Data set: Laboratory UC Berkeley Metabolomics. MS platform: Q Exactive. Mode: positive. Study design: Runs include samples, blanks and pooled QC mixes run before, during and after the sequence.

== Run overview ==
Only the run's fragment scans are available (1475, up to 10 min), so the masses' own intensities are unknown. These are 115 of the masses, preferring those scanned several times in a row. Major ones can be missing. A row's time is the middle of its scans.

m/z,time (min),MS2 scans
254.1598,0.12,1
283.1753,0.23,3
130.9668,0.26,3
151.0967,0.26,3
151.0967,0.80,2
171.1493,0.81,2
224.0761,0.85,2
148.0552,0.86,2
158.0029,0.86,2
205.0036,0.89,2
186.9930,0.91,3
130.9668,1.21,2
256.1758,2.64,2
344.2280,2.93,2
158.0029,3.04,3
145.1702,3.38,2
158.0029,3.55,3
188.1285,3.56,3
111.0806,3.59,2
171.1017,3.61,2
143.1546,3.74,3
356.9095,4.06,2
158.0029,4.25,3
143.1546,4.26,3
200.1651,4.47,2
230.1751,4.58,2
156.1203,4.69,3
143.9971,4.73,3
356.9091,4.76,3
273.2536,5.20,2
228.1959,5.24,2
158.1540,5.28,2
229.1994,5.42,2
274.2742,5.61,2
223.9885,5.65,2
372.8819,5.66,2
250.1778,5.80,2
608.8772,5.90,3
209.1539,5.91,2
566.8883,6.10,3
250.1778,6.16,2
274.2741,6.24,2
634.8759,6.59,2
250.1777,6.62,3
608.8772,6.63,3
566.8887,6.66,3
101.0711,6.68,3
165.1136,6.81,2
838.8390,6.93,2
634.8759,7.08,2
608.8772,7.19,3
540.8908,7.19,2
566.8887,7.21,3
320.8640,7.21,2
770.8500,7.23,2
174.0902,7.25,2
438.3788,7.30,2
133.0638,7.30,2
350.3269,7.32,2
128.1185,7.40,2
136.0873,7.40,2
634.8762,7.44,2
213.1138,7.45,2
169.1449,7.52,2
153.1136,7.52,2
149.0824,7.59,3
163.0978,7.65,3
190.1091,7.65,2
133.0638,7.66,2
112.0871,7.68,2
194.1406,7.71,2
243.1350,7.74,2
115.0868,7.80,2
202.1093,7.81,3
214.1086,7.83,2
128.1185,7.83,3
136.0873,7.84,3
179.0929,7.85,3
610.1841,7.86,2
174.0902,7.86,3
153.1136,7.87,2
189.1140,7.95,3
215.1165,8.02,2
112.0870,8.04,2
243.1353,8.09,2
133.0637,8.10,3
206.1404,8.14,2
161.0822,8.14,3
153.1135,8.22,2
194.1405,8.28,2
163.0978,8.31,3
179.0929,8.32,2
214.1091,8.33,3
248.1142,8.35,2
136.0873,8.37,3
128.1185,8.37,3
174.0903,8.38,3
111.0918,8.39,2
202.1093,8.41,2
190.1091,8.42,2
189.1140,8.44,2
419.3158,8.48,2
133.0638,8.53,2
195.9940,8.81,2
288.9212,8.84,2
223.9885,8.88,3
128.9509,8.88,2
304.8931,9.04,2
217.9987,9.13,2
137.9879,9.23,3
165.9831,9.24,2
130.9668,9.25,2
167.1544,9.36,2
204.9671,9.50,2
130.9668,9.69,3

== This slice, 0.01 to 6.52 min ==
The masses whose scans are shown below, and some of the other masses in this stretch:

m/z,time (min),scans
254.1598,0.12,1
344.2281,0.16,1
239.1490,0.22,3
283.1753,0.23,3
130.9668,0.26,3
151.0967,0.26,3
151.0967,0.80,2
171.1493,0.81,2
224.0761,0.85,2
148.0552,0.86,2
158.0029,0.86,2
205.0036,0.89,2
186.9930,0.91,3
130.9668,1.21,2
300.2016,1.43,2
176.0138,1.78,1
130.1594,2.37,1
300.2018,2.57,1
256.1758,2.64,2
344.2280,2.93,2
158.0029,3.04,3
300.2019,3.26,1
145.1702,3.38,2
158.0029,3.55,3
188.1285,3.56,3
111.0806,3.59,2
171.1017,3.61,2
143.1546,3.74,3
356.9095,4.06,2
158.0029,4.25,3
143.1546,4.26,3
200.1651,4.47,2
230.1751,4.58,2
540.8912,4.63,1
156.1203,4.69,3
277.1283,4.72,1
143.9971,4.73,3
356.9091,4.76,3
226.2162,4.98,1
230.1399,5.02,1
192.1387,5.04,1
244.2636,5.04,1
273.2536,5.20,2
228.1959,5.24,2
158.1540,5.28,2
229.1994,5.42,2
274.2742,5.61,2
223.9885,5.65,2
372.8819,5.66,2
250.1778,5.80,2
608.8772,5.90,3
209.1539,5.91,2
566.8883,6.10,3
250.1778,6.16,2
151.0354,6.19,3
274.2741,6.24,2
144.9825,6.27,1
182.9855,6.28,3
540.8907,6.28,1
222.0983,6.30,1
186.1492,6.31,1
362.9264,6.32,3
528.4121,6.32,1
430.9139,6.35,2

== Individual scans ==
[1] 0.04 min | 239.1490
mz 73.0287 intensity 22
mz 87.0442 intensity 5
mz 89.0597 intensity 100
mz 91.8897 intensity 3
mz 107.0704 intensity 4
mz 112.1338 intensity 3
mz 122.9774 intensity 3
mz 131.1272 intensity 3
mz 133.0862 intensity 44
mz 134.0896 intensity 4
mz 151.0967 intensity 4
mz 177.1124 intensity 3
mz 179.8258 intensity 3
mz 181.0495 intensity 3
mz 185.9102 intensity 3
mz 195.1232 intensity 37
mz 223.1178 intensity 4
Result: Ion formula C10H23O6+; adduct and structure open. May be an in-source fragment.
Fragment ions:
- 223.1178 C9H19O6+
- 195.1232 C8H19O5+
- 133.0862 C6H13O3+
- 89.0597 C4H9O2+
- 87.0442 C4H7O2+
- 73.0287 C3H5O2+

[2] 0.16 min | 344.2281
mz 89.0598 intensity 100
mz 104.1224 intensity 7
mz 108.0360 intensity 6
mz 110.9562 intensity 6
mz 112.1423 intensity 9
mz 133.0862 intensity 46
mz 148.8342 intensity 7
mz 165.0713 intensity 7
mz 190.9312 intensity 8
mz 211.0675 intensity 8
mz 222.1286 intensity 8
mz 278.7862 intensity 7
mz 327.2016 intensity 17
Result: [M+NH4]+ of C14H30O8; best candidate, uncertain: heptaethylene glycol, OCCOCCOCCOCCOCCOCCOCCO. This spectrum alone may not be enough to confirm it.
Candidates for C14H30O8 [M+NH4]+, with the chance of each:
- 0.61 heptaethylene glycol, OCCOCCOCCOCCOCCOCCOCCO
- 0.39 not listed
Fragment ions:
- 327.2016 C14H31O8+
- 133.0862 C6H13O3+
- 89.0598 C4H9O2+

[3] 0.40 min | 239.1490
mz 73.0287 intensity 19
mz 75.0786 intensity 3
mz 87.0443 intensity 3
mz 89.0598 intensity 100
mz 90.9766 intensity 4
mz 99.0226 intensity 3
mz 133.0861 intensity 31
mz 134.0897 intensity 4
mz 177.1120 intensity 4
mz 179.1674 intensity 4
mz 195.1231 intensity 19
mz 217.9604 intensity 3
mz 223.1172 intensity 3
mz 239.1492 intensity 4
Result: Ion formula C10H23O6+; adduct and structure open. Likely class: Organooxygen compounds. May be an in-source fragment.
Fragment ions:
- 239.1492 C10H23O6+ (precursor)
- 195.1231 C8H19O5+
- 177.1120 C8H17O4+
- 133.0861 C6H13O3+
- 89.0598 C4H9O2+
- 73.0287 C3H5O2+

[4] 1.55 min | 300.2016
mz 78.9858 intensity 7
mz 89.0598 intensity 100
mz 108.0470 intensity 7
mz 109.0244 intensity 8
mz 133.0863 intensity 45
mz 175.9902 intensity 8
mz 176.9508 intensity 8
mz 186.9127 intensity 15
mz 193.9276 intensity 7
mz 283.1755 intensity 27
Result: Best structure, with high confidence: Hexaethylene glycol, OCCOCCOCCOCCOCCOCCO (C12H26O7, [M+NH4]+). Likely class: Organooxygen compounds.
Candidates for C12H26O7 [M+NH4]+, with the chance of each:
- 0.93 Hexaethylene glycol, OCCOCCOCCOCCOCCOCCO
- 0.07 not listed
Fragment ions:
- 283.1755 C12H27O7+
- 133.0863 C6H13O3+
- 89.0598 C4H9O2+

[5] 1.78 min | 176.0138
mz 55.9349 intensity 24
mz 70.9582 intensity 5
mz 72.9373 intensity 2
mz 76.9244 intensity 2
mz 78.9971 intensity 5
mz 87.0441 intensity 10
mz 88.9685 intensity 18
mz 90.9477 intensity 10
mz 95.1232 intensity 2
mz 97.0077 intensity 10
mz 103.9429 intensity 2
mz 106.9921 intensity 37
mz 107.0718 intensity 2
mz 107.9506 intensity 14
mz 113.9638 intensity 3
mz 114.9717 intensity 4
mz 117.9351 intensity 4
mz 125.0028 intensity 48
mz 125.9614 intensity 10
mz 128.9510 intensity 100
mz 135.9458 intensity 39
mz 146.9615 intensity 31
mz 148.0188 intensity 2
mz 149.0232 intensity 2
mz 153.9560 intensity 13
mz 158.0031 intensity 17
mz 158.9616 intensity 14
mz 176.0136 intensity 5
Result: Likely inorganic or metal-containing ion.

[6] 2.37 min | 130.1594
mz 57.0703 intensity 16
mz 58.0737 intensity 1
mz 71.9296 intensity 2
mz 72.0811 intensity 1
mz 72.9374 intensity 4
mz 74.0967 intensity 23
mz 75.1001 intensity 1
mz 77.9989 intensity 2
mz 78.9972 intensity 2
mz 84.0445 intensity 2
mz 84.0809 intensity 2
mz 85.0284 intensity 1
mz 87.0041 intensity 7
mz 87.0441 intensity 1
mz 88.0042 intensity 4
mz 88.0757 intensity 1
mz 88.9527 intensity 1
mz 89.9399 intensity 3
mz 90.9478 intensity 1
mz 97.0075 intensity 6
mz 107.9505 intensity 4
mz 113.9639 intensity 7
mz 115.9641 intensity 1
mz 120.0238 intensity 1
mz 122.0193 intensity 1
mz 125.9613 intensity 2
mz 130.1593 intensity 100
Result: Ion formula C8H20N+; adduct and structure open. Likely class: Organonitrogen compounds.
Fragment ions:
- 130.1593 C8H20N+ (precursor)
- 74.0967 C4H12N+
- 57.0703 C4H9+

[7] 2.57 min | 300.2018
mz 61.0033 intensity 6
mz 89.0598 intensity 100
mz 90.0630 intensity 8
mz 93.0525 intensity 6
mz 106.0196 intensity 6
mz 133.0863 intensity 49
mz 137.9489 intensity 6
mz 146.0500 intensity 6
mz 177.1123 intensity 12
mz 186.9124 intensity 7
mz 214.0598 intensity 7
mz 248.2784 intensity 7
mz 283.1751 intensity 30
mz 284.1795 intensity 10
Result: Best structure, with high confidence: Hexaethylene glycol, OCCOCCOCCOCCOCCOCCO (C12H26O7, [M+NH4]+). Likely class: Organooxygen compounds.
Candidates for C12H26O7 [M+NH4]+, with the chance of each:
- 0.93 Hexaethylene glycol, OCCOCCOCCOCCOCCOCCO
- 0.07 not listed
Fragment ions:
- 283.1751 C12H27O7+
- 133.0863 C6H13O3+
- 89.0598 C4H9O2+

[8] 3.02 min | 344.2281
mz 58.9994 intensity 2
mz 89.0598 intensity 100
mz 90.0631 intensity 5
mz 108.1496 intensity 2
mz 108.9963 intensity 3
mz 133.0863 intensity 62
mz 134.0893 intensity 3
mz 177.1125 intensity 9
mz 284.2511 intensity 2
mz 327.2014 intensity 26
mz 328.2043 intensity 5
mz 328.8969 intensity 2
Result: Best structure, with high confidence: heptaethylene glycol, OCCOCCOCCOCCOCCOCCOCCO (C14H30O8, [M+NH4]+). Likely class: Organooxygen compounds.
Candidates for C14H30O8 [M+NH4]+, with the chance of each:
- 0.96 heptaethylene glycol, OCCOCCOCCOCCOCCOCCOCCO
- 0.04 not listed
Fragment ions:
- 327.2014 C14H31O8+
- 177.1125 C8H17O4+
- 133.0863 C6H13O3+
- 89.0598 C4H9O2+

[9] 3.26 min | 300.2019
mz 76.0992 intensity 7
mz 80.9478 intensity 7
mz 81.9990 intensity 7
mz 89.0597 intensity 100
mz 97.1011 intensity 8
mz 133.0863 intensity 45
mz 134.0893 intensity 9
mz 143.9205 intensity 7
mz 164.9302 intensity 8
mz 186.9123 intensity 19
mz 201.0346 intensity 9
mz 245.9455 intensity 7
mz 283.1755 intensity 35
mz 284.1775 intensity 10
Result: Best structure, with high confidence: Hexaethylene glycol, OCCOCCOCCOCCOCCOCCO (C12H26O7, [M+NH4]+).
Candidates for C12H26O7 [M+NH4]+, with the chance of each:
- 0.93 Hexaethylene glycol, OCCOCCOCCOCCOCCOCCO
- 0.07 not listed
Fragment ions:
- 283.1755 C12H27O7+
- 133.0863 C6H13O3+
- 97.1011 C7H13+
- 89.0597 C4H9O2+

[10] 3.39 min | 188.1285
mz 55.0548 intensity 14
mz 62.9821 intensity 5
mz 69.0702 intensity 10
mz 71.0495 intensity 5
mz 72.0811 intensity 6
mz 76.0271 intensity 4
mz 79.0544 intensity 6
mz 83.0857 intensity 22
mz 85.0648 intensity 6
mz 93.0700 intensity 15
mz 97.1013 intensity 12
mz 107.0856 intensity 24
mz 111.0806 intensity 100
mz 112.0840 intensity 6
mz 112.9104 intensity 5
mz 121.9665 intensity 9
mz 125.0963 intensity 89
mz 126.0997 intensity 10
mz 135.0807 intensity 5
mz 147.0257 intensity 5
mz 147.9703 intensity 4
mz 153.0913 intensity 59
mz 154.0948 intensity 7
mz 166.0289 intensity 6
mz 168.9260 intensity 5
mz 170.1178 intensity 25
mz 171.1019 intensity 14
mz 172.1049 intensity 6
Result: Ion formula C9H18NO3+; adduct and structure open. Likely class: Lactones.
Fragment ions:
- 171.1019 C9H15O3+
- 170.1178 C9H16NO2+
- 153.0913 C9H13O2+
- 135.0807 C9H11O+
- 125.0963 C8H13O+
- 111.0806 C7H11O+
- 107.0856 C8H11+
- 97.1013 C7H13+
- 93.0700 C7H9+
- 85.0648 C5H9O+
- 83.0857 C6H11+
- 79.0544 C6H7+
- 71.0495 C4H7O+
- 69.0702 C5H9+
- 55.0548 C4H7+

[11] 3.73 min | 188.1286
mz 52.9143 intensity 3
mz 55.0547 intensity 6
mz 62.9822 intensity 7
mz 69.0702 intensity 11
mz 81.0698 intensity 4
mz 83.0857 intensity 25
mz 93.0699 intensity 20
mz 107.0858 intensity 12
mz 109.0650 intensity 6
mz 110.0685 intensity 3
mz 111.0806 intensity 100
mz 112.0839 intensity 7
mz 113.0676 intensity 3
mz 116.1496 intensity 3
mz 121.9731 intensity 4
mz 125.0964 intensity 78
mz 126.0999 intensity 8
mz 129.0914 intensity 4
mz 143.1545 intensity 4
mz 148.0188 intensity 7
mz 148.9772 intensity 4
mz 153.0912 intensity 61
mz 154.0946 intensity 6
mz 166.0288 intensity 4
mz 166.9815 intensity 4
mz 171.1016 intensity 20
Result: Ion formula C9H18NO3+; adduct and structure open. Likely class: Lactones.
Fragment ions:
- 171.1016 C9H15O3+
- 153.0912 C9H13O2+
- 125.0964 C8H13O+
- 111.0806 C7H11O+
- 109.0650 C7H9O+
- 107.0858 C8H11+
- 93.0699 C7H9+
- 83.0857 C6H11+
- 69.0702 C5H9+
- 55.0547 C4H7+

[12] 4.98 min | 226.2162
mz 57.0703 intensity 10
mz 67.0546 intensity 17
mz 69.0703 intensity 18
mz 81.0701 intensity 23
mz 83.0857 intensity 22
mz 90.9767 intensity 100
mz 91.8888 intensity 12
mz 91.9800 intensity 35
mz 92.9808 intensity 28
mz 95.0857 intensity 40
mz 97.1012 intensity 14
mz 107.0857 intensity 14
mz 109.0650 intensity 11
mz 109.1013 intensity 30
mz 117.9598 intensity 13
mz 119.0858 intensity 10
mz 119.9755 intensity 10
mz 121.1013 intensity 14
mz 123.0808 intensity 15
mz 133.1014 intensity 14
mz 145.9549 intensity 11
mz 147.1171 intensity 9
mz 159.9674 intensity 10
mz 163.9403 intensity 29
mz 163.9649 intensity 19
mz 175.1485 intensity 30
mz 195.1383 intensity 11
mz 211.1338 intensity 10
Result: Ion formula C14H28NO+; adduct and structure open. Some main peaks are unassigned, so the spectrum may be mixed.

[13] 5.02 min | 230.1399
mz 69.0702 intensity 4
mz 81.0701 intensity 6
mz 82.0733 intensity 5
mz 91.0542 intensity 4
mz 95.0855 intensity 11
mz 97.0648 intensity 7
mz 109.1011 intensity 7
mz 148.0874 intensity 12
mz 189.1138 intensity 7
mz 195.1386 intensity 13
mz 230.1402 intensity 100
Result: Best ion formula, uncertain: C12H16N5+. This spectrum alone may not be enough to confirm it.
Fragment ions:
- 230.1402 C12H16N5+ (precursor)
- 189.1138 C10H13N4+
- 148.0874 C8H10N3+
- 109.1011 C8H13+
- 95.0855 C7H11+
- 91.0542 C7H7+
- 81.0701 C6H9+
- 69.0702 C5H9+

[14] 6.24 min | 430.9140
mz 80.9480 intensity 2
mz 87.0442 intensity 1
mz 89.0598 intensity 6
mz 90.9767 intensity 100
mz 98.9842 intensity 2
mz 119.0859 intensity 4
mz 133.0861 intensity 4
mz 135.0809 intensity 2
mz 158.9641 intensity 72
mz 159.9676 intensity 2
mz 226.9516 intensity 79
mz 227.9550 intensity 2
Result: Likely salt cluster ion.

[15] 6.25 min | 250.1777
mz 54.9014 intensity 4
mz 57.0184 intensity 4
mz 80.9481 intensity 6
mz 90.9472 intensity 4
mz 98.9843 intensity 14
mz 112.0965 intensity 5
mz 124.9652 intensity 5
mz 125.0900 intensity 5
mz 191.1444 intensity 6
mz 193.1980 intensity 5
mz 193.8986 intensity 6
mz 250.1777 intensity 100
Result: Best ion formula, uncertain: C13H25NNaO2+. This scan alone may not settle the call.

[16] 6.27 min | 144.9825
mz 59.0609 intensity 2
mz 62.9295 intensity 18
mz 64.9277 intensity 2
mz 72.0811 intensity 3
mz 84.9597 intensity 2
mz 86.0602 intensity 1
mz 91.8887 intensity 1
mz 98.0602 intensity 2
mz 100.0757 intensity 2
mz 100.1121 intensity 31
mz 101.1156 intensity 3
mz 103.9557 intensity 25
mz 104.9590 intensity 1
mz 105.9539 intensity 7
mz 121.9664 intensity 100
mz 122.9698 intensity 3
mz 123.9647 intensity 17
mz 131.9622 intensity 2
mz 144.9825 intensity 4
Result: Likely inorganic or metal-containing ion.

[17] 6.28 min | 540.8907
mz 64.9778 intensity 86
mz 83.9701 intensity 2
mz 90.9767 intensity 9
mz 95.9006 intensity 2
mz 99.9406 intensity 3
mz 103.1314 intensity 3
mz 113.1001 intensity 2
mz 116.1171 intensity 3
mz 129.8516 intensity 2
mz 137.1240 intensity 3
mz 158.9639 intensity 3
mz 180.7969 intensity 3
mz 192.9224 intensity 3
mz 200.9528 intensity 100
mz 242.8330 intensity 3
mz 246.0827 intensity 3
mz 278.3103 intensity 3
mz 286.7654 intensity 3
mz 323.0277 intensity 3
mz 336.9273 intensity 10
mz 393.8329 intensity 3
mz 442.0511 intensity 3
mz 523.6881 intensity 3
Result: Likely inorganic or metal-containing ion.

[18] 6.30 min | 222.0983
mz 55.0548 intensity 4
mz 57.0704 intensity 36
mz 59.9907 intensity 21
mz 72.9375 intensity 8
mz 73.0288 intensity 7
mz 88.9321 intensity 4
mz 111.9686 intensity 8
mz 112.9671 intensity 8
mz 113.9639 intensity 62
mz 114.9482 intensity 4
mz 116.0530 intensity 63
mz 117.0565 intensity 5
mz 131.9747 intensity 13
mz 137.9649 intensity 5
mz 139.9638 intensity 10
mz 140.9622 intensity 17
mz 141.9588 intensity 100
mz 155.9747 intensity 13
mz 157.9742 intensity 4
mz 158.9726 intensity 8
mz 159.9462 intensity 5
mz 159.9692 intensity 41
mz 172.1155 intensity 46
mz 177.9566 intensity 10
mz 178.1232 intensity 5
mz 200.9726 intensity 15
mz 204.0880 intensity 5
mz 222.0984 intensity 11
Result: Likely formula C9H19NOS2 ([M+H]+, ion C9H20NOS2+). Some main peaks are unassigned, so the spectrum may be mixed.

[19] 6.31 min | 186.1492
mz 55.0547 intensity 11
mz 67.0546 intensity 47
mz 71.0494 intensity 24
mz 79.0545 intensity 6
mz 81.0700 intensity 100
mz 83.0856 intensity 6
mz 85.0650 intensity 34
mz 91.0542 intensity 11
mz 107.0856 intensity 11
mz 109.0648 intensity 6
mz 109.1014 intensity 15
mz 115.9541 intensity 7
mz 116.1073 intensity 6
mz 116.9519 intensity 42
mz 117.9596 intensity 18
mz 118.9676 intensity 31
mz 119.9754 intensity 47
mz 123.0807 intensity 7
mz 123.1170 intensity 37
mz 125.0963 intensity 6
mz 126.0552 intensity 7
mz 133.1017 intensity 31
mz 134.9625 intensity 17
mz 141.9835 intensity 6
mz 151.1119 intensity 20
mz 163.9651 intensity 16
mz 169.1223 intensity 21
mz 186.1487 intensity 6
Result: Likely formula C10H16O2 ([M+NH4]+, ion C10H20NO2+).
Fragment ions:
- 186.1487 C10H20NO2+ (precursor)
- 169.1223 C10H17O2+
- 151.1119 C10H15O+
- 133.1017 C10H13+
- 125.0963 C8H13O+
- 123.1170 C9H15+
- 123.0807 C8H11O+
- 109.1014 C8H13+
- 109.0648 C7H9O+
- 107.0856 C8H11+
- 91.0542 C7H7+
- 85.0650 C5H9O+
- 83.0856 C6H11+
- 81.0700 C6H9+
- 79.0545 C6H7+
- 71.0494 C4H7O+
- 67.0546 C5H7+
- 55.0547 C4H7+

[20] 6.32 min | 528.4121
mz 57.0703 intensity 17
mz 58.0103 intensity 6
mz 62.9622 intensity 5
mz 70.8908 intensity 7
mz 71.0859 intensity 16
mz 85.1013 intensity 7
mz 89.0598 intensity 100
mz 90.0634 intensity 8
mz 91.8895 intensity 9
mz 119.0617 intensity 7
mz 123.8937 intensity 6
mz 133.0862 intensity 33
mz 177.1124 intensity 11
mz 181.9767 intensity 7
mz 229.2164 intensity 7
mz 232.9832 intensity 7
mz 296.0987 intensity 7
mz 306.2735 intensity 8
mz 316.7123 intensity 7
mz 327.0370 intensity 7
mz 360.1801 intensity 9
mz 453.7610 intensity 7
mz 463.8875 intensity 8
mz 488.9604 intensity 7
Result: Tentatively CCCCCCCCCCOCCOCCOCCOCCOCCOCCOCCOCCO or a related isomer (C26H54O9, [M+NH4]+). Likely class: Organooxygen compounds. This scan alone may not settle the call.
Fragment ions:
- 229.2164 C14H29O2+
- 177.1124 C8H17O4+
- 133.0862 C6H13O3+
- 89.0598 C4H9O2+
- 85.1013 C6H13+
- 71.0859 C5H11+
- 57.0703 C4H9+

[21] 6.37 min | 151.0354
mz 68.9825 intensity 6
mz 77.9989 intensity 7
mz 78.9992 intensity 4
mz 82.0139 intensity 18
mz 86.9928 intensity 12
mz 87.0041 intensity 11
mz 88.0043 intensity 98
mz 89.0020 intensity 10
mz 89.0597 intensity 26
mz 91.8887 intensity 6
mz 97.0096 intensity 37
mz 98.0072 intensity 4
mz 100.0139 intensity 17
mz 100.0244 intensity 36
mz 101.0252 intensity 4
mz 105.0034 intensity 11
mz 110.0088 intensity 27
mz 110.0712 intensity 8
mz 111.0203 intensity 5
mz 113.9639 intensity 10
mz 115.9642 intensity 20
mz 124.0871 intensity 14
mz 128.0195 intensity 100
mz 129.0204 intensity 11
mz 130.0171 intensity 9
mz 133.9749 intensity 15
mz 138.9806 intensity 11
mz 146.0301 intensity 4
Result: Reads as magnesium adduct ion (MgC5H7N2O2+). This scan alone may not settle the call.

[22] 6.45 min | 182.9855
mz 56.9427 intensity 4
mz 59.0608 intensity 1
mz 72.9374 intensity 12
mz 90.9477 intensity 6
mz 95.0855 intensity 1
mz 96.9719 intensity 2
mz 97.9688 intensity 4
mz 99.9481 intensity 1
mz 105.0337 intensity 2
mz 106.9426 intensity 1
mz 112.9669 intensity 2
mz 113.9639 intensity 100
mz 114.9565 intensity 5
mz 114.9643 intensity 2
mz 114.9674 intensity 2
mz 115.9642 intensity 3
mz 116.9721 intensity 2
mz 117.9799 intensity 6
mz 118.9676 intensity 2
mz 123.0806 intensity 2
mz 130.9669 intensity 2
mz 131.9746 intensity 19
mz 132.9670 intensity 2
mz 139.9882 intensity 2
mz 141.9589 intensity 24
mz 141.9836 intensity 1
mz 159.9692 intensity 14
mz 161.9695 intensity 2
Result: Likely inorganic or metal-containing ion.

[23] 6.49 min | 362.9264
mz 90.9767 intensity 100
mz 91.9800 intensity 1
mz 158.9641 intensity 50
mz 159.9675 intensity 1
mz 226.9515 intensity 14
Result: Likely salt cluster ion.

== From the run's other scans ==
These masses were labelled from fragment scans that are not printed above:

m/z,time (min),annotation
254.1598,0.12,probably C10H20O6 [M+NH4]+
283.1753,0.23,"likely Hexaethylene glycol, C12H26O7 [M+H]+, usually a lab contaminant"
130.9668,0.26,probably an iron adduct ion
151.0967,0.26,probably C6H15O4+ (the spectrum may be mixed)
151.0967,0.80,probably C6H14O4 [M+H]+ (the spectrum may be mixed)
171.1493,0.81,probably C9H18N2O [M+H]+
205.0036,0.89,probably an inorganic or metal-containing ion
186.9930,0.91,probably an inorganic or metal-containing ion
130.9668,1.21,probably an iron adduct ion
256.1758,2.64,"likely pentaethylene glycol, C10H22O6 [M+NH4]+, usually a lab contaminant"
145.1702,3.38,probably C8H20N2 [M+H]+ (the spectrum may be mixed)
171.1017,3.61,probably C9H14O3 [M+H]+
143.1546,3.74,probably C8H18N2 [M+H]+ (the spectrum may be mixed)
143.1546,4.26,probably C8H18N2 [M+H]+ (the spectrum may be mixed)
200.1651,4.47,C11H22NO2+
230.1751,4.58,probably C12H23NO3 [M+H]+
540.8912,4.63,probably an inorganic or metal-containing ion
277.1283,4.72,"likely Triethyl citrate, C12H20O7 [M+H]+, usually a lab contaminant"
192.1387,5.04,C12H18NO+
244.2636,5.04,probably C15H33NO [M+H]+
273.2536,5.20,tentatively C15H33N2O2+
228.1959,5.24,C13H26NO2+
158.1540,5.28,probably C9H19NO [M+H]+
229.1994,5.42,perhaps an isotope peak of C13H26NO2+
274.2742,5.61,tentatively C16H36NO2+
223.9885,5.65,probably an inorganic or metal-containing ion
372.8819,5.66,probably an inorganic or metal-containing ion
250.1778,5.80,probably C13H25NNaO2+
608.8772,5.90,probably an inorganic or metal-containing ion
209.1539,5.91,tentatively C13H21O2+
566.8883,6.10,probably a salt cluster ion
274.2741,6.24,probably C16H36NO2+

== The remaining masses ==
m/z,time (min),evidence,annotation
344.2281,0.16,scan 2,"tentatively heptaethylene glycol, C14H30O8 [M+NH4]+, usually a lab contaminant"
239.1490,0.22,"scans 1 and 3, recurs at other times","C10H23O6+ (perhaps background, or a peak's tail)"
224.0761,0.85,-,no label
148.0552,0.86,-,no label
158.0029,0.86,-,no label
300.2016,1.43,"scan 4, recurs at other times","Hexaethylene glycol, C12H26O7 [M+NH4]+, usually a lab contaminant (perhaps background, or a peak's tail)"
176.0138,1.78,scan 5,probably an inorganic or metal-containing ion
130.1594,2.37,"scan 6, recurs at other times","C8H20N+ (perhaps background, or a peak's tail)"
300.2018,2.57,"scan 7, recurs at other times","Hexaethylene glycol, C12H26O7 [M+NH4]+, usually a lab contaminant (perhaps background, or a peak's tail)"
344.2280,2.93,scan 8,"heptaethylene glycol, C14H30O8 [M+NH4]+, usually a lab contaminant"
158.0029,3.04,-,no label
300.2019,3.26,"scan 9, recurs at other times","Hexaethylene glycol, C12H26O7 [M+NH4]+, usually a lab contaminant (perhaps background, or a peak's tail)"
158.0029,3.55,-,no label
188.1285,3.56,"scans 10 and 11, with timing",probably [M+NH4]+ of the molecule that gives 171.1017 (C9H14O3)
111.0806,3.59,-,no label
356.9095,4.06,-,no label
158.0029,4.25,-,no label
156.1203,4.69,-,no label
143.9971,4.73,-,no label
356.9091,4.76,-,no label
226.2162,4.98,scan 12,probably C14H28NO+ (the spectrum may be mixed)
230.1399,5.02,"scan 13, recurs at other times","tentatively C12H16N5+ (perhaps background, or a peak's tail)"
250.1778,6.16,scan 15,tentatively C13H25NNaO2+
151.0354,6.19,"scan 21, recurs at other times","probably a magnesium adduct ion (perhaps background, or a peak's tail)"
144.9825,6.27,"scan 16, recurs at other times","probably an inorganic or metal-containing ion (perhaps background, or a peak's tail)"
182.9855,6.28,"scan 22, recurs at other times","probably an inorganic or metal-containing ion (perhaps background, or a peak's tail)"
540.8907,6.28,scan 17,probably an inorganic or metal-containing ion
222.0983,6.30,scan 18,probably C9H19NOS2 [M+H]+ (the spectrum may be mixed)
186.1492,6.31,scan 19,probably C10H16O2 [M+NH4]+
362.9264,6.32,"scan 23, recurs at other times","probably a salt cluster ion (perhaps background, or a peak's tail)"
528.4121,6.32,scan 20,"tentatively CCCCCCCCCCOCCOCCOCCOCCOCCOCCOCCOCCO or an isomer, C26H54O9 [M+NH4]+, usually a lab contaminant"
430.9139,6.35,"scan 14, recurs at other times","probably a salt cluster ion (perhaps background, or a peak's tail)"

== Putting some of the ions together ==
- At 3.61 min, 2 masses probably come from one molecule, C9H14O3: 171.1017 [M+H]+ and 188.1285 [M+NH4]+.